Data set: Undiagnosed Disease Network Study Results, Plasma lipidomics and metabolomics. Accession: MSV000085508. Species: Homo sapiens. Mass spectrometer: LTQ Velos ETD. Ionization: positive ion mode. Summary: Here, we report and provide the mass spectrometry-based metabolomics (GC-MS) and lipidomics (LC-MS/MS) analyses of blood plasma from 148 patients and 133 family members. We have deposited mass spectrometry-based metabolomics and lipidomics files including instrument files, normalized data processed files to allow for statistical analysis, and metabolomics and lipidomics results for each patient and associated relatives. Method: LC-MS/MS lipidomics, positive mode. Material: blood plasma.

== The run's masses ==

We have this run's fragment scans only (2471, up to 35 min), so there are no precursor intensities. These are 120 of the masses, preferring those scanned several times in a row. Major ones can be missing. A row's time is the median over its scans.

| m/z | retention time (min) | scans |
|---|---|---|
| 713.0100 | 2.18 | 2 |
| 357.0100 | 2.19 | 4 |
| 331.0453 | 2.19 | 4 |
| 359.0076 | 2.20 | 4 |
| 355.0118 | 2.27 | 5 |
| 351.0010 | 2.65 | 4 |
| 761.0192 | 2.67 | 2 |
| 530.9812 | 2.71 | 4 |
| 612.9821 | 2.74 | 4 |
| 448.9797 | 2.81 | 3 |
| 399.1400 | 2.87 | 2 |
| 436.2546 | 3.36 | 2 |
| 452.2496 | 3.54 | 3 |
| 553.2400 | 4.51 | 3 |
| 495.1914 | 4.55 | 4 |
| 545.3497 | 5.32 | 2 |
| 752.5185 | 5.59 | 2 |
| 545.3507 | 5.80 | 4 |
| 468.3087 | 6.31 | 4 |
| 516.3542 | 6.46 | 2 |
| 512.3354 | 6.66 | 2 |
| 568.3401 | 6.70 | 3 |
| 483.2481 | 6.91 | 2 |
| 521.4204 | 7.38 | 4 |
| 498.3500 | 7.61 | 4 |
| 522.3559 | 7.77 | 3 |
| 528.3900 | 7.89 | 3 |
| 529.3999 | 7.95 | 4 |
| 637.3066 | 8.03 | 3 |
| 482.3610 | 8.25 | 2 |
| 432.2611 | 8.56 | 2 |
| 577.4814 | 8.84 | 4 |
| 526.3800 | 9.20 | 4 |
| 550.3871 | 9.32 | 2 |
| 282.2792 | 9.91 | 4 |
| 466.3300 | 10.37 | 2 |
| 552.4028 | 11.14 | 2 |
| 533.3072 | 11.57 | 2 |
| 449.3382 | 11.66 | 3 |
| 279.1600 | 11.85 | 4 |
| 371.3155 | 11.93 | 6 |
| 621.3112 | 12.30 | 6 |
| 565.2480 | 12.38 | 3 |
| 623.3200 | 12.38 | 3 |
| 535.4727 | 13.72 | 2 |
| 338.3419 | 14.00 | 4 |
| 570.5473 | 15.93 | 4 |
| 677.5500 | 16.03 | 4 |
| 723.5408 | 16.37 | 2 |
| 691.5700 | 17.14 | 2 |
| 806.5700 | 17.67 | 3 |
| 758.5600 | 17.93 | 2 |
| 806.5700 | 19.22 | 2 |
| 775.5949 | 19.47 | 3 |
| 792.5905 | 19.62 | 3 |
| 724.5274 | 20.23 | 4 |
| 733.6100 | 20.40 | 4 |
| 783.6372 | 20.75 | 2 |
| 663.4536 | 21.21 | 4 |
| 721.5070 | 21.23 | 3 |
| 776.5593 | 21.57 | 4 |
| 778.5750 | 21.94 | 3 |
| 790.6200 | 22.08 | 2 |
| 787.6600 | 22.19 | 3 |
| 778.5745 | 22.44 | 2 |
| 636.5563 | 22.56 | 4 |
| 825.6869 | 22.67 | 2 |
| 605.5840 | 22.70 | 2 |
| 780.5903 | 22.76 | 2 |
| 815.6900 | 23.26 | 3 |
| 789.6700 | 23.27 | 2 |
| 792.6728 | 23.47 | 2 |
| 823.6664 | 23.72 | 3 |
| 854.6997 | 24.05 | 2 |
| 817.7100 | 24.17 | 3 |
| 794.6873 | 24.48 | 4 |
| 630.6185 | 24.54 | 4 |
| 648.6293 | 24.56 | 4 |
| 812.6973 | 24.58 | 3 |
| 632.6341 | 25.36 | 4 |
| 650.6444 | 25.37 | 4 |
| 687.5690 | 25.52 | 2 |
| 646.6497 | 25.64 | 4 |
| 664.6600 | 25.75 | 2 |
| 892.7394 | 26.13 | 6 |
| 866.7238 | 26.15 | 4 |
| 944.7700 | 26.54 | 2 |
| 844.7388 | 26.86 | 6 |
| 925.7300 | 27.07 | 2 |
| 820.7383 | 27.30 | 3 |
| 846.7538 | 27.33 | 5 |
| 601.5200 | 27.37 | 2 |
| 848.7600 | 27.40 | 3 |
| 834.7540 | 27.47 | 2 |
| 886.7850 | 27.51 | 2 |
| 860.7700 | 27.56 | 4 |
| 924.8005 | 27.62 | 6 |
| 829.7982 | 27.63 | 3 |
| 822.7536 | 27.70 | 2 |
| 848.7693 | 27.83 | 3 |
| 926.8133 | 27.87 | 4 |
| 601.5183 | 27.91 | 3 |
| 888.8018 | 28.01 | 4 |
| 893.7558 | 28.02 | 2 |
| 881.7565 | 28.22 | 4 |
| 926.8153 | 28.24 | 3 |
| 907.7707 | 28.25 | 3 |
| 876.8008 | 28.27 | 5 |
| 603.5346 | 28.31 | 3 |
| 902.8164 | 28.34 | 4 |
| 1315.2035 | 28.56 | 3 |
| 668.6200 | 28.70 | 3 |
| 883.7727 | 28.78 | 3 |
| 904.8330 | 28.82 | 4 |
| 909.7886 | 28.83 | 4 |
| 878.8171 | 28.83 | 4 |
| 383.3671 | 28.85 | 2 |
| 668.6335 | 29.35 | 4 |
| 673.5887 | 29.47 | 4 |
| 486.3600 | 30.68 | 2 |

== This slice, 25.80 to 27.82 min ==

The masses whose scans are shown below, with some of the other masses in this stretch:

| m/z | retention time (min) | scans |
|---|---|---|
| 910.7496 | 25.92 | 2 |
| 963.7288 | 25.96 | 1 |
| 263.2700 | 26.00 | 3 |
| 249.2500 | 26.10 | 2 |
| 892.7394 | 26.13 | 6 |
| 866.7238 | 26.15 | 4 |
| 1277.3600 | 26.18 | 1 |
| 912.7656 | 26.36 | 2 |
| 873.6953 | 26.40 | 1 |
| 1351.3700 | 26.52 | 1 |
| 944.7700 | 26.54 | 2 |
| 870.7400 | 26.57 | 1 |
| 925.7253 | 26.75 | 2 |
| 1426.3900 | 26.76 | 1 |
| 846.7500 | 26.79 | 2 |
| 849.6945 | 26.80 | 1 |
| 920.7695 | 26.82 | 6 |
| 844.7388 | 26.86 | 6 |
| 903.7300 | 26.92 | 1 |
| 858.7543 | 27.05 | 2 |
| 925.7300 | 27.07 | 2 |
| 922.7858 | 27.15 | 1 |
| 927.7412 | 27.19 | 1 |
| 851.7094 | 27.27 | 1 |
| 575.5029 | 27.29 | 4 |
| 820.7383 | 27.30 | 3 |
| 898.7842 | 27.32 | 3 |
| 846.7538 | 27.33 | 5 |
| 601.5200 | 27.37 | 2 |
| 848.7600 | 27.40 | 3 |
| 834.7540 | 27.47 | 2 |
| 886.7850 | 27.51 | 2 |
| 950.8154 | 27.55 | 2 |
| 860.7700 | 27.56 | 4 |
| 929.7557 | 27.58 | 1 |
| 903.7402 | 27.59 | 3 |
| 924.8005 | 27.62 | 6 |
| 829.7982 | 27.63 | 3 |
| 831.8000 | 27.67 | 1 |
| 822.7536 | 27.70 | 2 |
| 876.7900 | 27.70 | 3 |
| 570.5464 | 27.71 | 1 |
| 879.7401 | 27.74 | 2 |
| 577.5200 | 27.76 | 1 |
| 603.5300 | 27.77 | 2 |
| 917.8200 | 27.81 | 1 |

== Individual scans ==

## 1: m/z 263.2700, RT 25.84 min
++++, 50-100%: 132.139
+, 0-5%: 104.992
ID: Best ion formula, uncertain: C14H35N2O2+. (p = 0.74).
Peak formulas, by exact mass: 132.139 = C7H18NO+

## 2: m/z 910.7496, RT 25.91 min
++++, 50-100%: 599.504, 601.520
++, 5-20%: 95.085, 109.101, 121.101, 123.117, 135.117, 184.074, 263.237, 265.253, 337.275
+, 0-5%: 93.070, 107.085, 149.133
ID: Best ion formula, uncertain: C57H100NO7+.
Peak formulas, by exact mass: 601.520 = C39H69O4+; 599.504 = C39H67O4+; 337.275 = C21H37O3+; 265.253 = C18H33O+; 263.237 = C18H31O+; 149.133 = C11H17+; 135.117 = C10H15+; 123.117 = C9H15+; 121.101 = C9H13+; 109.101 = C8H13+; 107.085 = C8H11+; 95.085 = C7H11+; 93.070 = C7H9+

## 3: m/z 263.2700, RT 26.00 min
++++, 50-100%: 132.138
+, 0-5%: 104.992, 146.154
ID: Best ion formula, uncertain: C14H35N2O2+. (p = 0.74).
Peak formulas, by exact mass: 132.138 = C7H18NO+

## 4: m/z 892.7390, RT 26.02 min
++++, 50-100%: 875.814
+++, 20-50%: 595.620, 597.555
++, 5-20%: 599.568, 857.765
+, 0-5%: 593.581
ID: Best ion formula, uncertain: C57H98NO6+. Much of the strong signal is not assigned to this ion.

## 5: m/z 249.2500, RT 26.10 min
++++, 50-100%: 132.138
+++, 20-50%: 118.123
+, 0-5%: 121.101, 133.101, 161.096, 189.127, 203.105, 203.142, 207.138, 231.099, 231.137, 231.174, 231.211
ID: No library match. Formula: undetermined.

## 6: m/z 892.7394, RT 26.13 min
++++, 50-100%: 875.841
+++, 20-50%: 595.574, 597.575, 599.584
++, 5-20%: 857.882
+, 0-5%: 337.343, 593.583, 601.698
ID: Best ion formula, uncertain: C57H98NO6+. A better scan would help confirm this. Much of the strong signal is not assigned to this ion.

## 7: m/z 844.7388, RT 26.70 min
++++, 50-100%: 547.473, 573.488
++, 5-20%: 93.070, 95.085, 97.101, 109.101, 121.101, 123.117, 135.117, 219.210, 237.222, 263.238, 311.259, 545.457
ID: triacylglycerol; TG 50:4; C53H94O6; [M+NH4]+. Only the total of carbons and double bonds is known.
Peak formulas, by exact mass: 573.488 = C37H65O4+; 547.473 = C35H63O4+; 545.457 = C35H61O4+; 311.259 = C19H35O3+; 263.238 = C18H31O+; 237.222 = C16H29O+; 219.210 = C16H27+; 135.117 = C10H15+; 123.117 = C9H15+; 121.101 = C9H13+; 109.101 = C8H13+; 97.101 = C7H13+; 95.085 = C7H11+; 93.070 = C7H9+

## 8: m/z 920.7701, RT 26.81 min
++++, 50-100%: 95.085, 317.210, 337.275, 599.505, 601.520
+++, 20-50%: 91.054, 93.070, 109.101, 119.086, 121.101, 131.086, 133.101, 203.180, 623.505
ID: Lipid: TG 56:8 (C59H98O6, [M+NH4]+). Only the total of carbons and double bonds is known.
Peak formulas, by exact mass: 623.505 = C41H67O4+; 601.520 = C39H69O4+; 599.505 = C39H67O4+; 337.275 = C21H37O3+; 203.180 = C15H23+; 133.101 = C10H13+; 131.086 = C10H11+; 121.101 = C9H13+; 119.086 = C9H11+; 109.101 = C8H13+; 95.085 = C7H11+; 93.070 = C7H9+; 91.054 = C7H7+

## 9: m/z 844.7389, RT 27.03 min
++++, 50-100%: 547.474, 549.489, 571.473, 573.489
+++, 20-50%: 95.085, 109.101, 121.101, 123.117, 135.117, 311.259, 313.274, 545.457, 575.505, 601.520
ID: triacylglycerol; TG 50:4; C53H94O6; [M+NH4]+. Sum composition; the individual chains are not resolved.
Peak formulas, by exact mass: 601.520 = C39H69O4+; 575.505 = C37H67O4+; 573.489 = C37H65O4+; 571.473 = C37H63O4+; 549.489 = C35H65O4+; 547.474 = C35H63O4+; 545.457 = C35H61O4+; 313.274 = C19H37O3+; 311.259 = C19H35O3+; 135.117 = C10H15+; 123.117 = C9H15+; 121.101 = C9H13+; 109.101 = C8H13+; 95.085 = C7H11+

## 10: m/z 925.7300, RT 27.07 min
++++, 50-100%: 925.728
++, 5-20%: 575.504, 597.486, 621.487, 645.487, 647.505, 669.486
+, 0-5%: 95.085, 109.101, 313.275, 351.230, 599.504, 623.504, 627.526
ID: Likely formula C59H98O6 ([M+Na]+, ion C59H98NaO6+). (p = 0.95). Class: Glycerolipids.
Peak formulas, by exact mass: 925.728 = C59H98NaO6+ (precursor); 669.486 = C43H66NaO4+; 351.230 = C22H32NaO2+; 313.275 = C19H37O3+; 109.101 = C8H13+; 95.085 = C7H11+

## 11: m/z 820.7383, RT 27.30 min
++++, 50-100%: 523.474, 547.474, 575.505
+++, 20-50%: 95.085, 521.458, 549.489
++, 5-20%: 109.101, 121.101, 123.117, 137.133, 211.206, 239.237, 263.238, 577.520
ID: Lipid: TG 48:2 (C51H94O6, [M+NH4]+). Sum composition; the individual chains are not resolved.
Peak formulas, by exact mass: 577.520 = C37H69O4+; 575.505 = C37H67O4+; 549.489 = C35H65O4+; 547.474 = C35H63O4+; 523.474 = C33H63O4+; 521.458 = C33H61O4+; 263.238 = C18H31O+; 239.237 = C16H31O+; 211.206 = C14H27O+; 137.133 = C10H17+; 123.117 = C9H15+; 121.101 = C9H13+; 109.101 = C8H13+; 95.085 = C7H11+

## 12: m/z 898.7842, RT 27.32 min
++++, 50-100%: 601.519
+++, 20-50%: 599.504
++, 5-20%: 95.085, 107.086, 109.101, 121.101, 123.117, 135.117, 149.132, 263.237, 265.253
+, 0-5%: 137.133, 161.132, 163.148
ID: Level 3: TG 54:5 | C57H100O6 | [M+NH4]+. Sum composition; the individual chains are not resolved.
Peak formulas, by exact mass: 601.519 = C39H69O4+; 599.504 = C39H67O4+; 265.253 = C18H33O+; 263.237 = C18H31O+; 163.148 = C12H19+; 161.132 = C12H17+; 149.132 = C11H17+; 137.133 = C10H17+; 135.117 = C10H15+; 123.117 = C9H15+; 121.101 = C9H13+; 109.101 = C8H13+; 107.086 = C8H11+; 95.085 = C7H11+

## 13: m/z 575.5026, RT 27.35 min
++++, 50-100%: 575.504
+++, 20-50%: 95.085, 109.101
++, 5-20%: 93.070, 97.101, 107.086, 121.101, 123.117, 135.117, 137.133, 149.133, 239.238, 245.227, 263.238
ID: Ion formula C37H67O4+; adduct and structure open. (p = 0.99). Class: Glycerolipids.
Peak formulas, by exact mass: 575.504 = C37H67O4+ (precursor); 263.238 = C18H31O+; 245.227 = C18H29+; 239.238 = C16H31O+; 149.133 = C11H17+; 137.133 = C10H17+; 135.117 = C10H15+; 123.117 = C9H15+; 121.101 = C9H13+; 109.101 = C8H13+; 107.086 = C8H11+; 97.101 = C7H13+; 95.085 = C7H11+; 93.070 = C7H9+

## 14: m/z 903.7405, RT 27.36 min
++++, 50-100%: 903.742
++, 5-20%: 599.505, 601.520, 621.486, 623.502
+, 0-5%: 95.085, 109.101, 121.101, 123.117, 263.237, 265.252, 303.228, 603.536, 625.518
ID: Likely formula C57H100O6 ([M+Na]+, ion C57H100NaO6+). (p = 0.95). Class: Glycerolipids.
Peak formulas, by exact mass: 903.742 = C57H100NaO6+ (precursor); 303.228 = C18H32NaO2+; 265.252 = C18H33O+; 263.237 = C18H31O+; 109.101 = C8H13+; 95.085 = C7H11+

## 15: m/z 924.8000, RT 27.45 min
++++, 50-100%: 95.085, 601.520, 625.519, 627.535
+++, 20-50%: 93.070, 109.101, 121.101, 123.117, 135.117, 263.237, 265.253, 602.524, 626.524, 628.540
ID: [M+NH4]+ of TG 56:6, C59H102O6 (rule-based lipid annotation). Sum composition; the individual chains are not resolved.
Peak formulas, by exact mass: 627.535 = C41H71O4+; 625.519 = C41H69O4+; 601.520 = C39H69O4+; 265.253 = C18H33O+; 263.237 = C18H31O+; 135.117 = C10H15+; 123.117 = C9H15+; 121.101 = C9H13+; 109.101 = C8H13+; 95.085 = C7H11+; 93.070 = C7H9+

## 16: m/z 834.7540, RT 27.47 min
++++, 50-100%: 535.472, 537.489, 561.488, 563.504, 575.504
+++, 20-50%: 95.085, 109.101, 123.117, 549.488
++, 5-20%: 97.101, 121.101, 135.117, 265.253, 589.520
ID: [M+NH4]+ of TG 49:2, C52H96O6 (rule-based lipid annotation). Sum composition; the individual chains are not resolved.
Peak formulas, by exact mass: 589.520 = C38H69O4+; 575.504 = C37H67O4+; 563.504 = C36H67O4+; 561.488 = C36H65O4+; 549.488 = C35H65O4+; 537.489 = C34H65O4+; 535.472 = C34H63O4+; 265.253 = C18H33O+; 135.117 = C10H15+; 123.117 = C9H15+; 121.101 = C9H13+; 109.101 = C8H13+; 97.101 = C7H13+; 95.085 = C7H11+

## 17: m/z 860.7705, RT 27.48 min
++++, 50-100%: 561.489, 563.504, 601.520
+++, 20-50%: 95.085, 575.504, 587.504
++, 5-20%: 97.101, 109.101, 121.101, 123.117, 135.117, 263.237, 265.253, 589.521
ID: [M+NH4]+ of TG 51:3, C54H98O6 (rule-based lipid annotation).
Peak formulas, by exact mass: 601.520 = C39H69O4+; 589.521 = C38H69O4+; 587.504 = C38H67O4+; 575.504 = C37H67O4+; 563.504 = C36H67O4+; 561.489 = C36H65O4+; 265.253 = C18H33O+; 263.237 = C18H31O+; 135.117 = C10H15+; 123.117 = C9H15+; 121.101 = C9H13+; 109.101 = C8H13+; 97.101 = C7H13+; 95.085 = C7H11+

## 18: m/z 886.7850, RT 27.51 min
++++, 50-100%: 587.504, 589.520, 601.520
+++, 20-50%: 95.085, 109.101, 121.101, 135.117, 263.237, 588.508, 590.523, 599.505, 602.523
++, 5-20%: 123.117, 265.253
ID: triacylglycerol; TG 53:4; C56H100O6; [M+NH4]+. Sum composition; the individual chains are not resolved.
Peak formulas, by exact mass: 601.520 = C39H69O4+; 599.505 = C39H67O4+; 589.520 = C38H69O4+; 587.504 = C38H67O4+; 265.253 = C18H33O+; 263.237 = C18H31O+; 135.117 = C10H15+; 123.117 = C9H15+; 121.101 = C9H13+; 109.101 = C8H13+; 95.085 = C7H11+

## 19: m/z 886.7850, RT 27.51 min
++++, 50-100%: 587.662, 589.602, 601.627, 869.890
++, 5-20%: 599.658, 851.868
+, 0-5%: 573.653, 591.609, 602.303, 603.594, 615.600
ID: Best ion formula, uncertain: C56H104NO6+.

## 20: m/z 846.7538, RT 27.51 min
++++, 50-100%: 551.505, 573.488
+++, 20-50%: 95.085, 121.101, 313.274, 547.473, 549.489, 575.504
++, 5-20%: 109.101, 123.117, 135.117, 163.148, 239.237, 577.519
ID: triacylglycerol; TG 50:3; C53H96O6; [M+NH4]+.
Peak formulas, by exact mass: 577.519 = C37H69O4+; 575.504 = C37H67O4+; 573.488 = C37H65O4+; 551.505 = C35H67O4+; 549.489 = C35H65O4+; 547.473 = C35H63O4+; 313.274 = C19H37O3+; 239.237 = C16H31O+; 163.148 = C12H19+; 135.117 = C10H15+; 123.117 = C9H15+; 121.101 = C9H13+; 109.101 = C8H13+; 95.085 = C7H11+

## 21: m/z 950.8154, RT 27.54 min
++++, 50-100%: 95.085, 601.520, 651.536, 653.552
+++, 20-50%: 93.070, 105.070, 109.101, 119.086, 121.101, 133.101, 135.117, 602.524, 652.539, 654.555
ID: Lipid: TG 58:7 (C61H104O6, [M+NH4]+).
Peak formulas, by exact mass: 654.555 = C43H74O4+•; 653.552 = C43H73O4+; 651.536 = C43H71O4+; 601.520 = C39H69O4+; 135.117 = C10H15+; 133.101 = C10H13+; 121.101 = C9H13+; 119.086 = C9H11+; 109.101 = C8H13+; 105.070 = C8H9+; 95.085 = C7H11+; 93.070 = C7H9+

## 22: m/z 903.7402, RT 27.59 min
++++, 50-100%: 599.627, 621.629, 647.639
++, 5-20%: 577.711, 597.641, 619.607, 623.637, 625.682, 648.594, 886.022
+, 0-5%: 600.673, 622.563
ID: Ion formula C57H100NaO6+; adduct and structure open. A better scan would help confirm this.

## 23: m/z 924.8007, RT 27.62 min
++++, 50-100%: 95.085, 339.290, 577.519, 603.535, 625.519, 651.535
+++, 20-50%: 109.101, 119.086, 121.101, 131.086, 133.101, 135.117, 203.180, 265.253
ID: Lipid: TG 56:6 (C59H102O6, [M+NH4]+).
Peak formulas, by exact mass: 651.535 = C43H71O4+; 625.519 = C41H69O4+; 603.535 = C39H71O4+; 577.519 = C37H69O4+; 339.290 = C21H39O3+; 265.253 = C18H33O+; 203.180 = C15H23+; 135.117 = C10H15+; 133.101 = C10H13+; 131.086 = C10H11+; 121.101 = C9H13+; 119.086 = C9H11+; 109.101 = C8H13+; 95.085 = C7H11+

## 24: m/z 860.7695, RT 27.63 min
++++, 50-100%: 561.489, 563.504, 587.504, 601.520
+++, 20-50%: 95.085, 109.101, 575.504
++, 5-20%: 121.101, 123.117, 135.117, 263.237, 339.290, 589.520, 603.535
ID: Level 3: TG 51:3 | C54H98O6 | [M+NH4]+. Only the total of carbons and double bonds is known.
Peak formulas, by exact mass: 603.535 = C39H71O4+; 601.520 = C39H69O4+; 589.520 = C38H69O4+; 587.504 = C38H67O4+; 575.504 = C37H67O4+; 563.504 = C36H67O4+; 561.489 = C36H65O4+; 339.290 = C21H39O3+; 263.237 = C18H31O+; 135.117 = C10H15+; 123.117 = C9H15+; 121.101 = C9H13+; 109.101 = C8H13+; 95.085 = C7H11+

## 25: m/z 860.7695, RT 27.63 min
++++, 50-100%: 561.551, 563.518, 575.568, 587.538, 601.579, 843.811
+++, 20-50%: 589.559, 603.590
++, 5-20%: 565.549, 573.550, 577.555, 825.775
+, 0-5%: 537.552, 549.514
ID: Best ion formula, uncertain: C54H102NO6+.

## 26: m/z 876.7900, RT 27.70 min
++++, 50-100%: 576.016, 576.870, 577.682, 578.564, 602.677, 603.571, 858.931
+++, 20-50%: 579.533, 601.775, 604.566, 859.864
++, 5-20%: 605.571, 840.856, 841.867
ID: Best ion formula, uncertain: C55H104NO6+. What was isolated is the M+2 isotope of that ion.

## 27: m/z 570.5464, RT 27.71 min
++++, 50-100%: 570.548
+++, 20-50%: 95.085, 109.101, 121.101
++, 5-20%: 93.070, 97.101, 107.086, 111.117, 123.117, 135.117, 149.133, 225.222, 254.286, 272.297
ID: Best ion formula, uncertain: C35H72NO4+. A better scan would help confirm this. (p = 0.61).
Peak formulas, by exact mass: 570.548 = C35H72NO4+ (precursor); 225.222 = C15H29O+; 149.133 = C11H17+; 135.117 = C10H15+; 123.117 = C9H15+; 121.101 = C9H13+; 111.117 = C8H15+; 109.101 = C8H13+; 107.086 = C8H11+; 97.101 = C7H13+; 95.085 = C7H11+; 93.070 = C7H9+

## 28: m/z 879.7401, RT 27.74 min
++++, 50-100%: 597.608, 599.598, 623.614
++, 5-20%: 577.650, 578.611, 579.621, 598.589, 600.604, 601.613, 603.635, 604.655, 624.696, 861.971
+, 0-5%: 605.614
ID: Likely formula C55H100O6 ([M+Na]+, ion C55H100NaO6+). (p = 0.92). Class: Glycerolipids. A better scan would help confirm this.
Peak formulas, by exact mass: 623.614 = C44H79O+; 599.598 = C38H79O4+

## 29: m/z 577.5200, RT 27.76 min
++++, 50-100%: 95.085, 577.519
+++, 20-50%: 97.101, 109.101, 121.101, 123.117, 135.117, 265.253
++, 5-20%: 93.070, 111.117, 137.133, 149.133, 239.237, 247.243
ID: Ion formula C37H69O4+; adduct and structure open. (p = 1.00). Class: Glycerolipids.
Peak formulas, by exact mass: 577.519 = C37H69O4+ (precursor); 265.253 = C18H33O+; 247.243 = C18H31+; 239.237 = C16H31O+; 149.133 = C11H17+; 137.133 = C10H17+; 135.117 = C10H15+; 123.117 = C9H15+; 121.101 = C9H13+; 111.117 = C8H15+; 109.101 = C8H13+; 97.101 = C7H13+; 95.085 = C7H11+; 93.070 = C7H9+

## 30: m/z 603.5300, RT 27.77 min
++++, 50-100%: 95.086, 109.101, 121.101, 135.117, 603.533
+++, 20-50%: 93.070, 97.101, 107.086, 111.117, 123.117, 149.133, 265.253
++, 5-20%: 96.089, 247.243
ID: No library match. Formula candidates: C34H71N2O6+, score 0.72. Assuming C34H71N2O6+: fragment formulas: 265.253 C18H33O+, 247.243 C18H31+, 149.133 C11H17+, 135.117 C10H15+, 123.117 C9H15+, 121.101 C9H13+, 111.117 C8H15+, 109.101 C8H13+, 107.086 C8H11+, 97.101 C7H13+, 95.086 C7H11+, 93.070 C7H9+.

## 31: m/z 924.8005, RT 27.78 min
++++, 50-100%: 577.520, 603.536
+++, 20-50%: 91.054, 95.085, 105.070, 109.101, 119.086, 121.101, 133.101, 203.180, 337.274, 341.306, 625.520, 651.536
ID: Level 3: TG 56:6 | C59H102O6 | [M+NH4]+. Only the total of carbons and double bonds is known.
Peak formulas, by exact mass: 651.536 = C43H71O4+; 625.520 = C41H69O4+; 603.536 = C39H71O4+; 577.520 = C37H69O4+; 341.306 = C21H41O3+; 337.274 = C21H37O3+; 203.180 = C15H23+; 133.101 = C10H13+; 121.101 = C9H13+; 119.086 = C9H11+; 109.101 = C8H13+; 105.070 = C8H9+; 95.085 = C7H11+; 91.054 = C7H7+

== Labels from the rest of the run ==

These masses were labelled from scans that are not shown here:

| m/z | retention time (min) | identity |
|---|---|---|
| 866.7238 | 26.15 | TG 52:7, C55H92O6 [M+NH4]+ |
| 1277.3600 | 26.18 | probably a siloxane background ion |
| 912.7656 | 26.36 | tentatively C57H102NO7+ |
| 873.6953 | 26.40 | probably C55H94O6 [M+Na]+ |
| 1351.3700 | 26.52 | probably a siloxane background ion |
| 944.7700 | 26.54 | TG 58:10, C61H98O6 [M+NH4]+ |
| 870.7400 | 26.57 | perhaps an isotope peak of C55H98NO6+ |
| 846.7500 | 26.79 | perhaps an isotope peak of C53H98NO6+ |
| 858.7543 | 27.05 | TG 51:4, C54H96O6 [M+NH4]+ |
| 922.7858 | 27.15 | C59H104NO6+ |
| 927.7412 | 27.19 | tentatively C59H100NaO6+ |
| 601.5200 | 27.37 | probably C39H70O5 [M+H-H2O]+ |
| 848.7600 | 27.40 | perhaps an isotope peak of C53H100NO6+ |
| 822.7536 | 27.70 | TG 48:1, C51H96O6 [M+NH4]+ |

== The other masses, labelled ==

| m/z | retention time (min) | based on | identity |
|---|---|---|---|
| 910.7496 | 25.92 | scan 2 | tentatively C57H100NO7+ |
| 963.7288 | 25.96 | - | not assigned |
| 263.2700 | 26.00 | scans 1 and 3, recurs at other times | tentatively C14H35N2O2+ (perhaps background, or a peak's tail) |
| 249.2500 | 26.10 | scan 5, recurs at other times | not assigned (perhaps background, or a peak's tail) |
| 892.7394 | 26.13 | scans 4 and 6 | tentatively C57H98NO6+ (the spectrum may be mixed) |
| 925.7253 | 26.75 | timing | probably [M+Na]+ of the molecule that gives 920.7695 (TG 56:8) |
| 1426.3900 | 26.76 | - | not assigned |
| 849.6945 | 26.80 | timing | probably [M+Na]+ of the molecule that gives 844.7388 (TG 50:4) |
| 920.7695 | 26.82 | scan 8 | TG 56:8, C59H98O6 [M+NH4]+ |
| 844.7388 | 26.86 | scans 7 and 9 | TG 50:4, C53H94O6 [M+NH4]+ |
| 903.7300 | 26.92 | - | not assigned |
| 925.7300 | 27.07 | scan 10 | probably C59H98O6 [M+Na]+ |
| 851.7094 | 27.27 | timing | probably [M+Na]+ of the molecule that gives 846.7538 (TG 50:3) |
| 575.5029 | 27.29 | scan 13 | C37H67O4+ |
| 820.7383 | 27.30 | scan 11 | TG 48:2, C51H94O6 [M+NH4]+ |
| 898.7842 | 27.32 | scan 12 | TG 54:5, C57H100O6 [M+NH4]+ |
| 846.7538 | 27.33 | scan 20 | TG 50:3, C53H96O6 [M+NH4]+ |
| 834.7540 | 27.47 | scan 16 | TG 49:2, C52H96O6 [M+NH4]+ |
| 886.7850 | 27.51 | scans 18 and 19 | TG 53:4, C56H100O6 [M+NH4]+ |
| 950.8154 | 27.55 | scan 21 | TG 58:7, C61H104O6 [M+NH4]+ |
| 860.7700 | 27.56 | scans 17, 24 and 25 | TG 51:3, C54H98O6 [M+NH4]+ |
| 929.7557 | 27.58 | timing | probably [M+Na]+ of the molecule that gives 924.8005 (TG 56:6) |
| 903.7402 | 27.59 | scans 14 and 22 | probably C57H100O6 [M+Na]+ |
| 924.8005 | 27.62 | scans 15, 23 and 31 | TG 56:6, C59H102O6 [M+NH4]+ |
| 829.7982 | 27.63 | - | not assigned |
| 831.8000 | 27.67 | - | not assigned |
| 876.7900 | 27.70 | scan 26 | perhaps an isotope peak of C55H104NO6+ |
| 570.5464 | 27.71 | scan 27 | tentatively C35H72NO4+ |
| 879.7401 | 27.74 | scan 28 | probably C55H100O6 [M+Na]+ |
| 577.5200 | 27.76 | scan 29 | C37H69O4+ |
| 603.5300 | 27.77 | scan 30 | not assigned |
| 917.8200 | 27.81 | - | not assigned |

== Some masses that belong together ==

- At 26.82 min, 2 masses probably come from one molecule, TG 56:8 (C59H98O6): 920.7695 [M+NH4]+ and 925.7253 [M+Na]+.
- At 26.86 min, 2 masses probably come from one molecule, TG 50:4 (C53H94O6): 844.7388 [M+NH4]+ and 849.6945 [M+Na]+.
- At 27.33 min, 2 masses probably come from one molecule, TG 50:3 (C53H96O6): 846.7538 [M+NH4]+ and 851.7094 [M+Na]+.
- At 27.62 min, 2 masses probably come from one molecule, TG 56:6 (C59H102O6): 924.8005 [M+NH4]+ and 929.7557 [M+Na]+.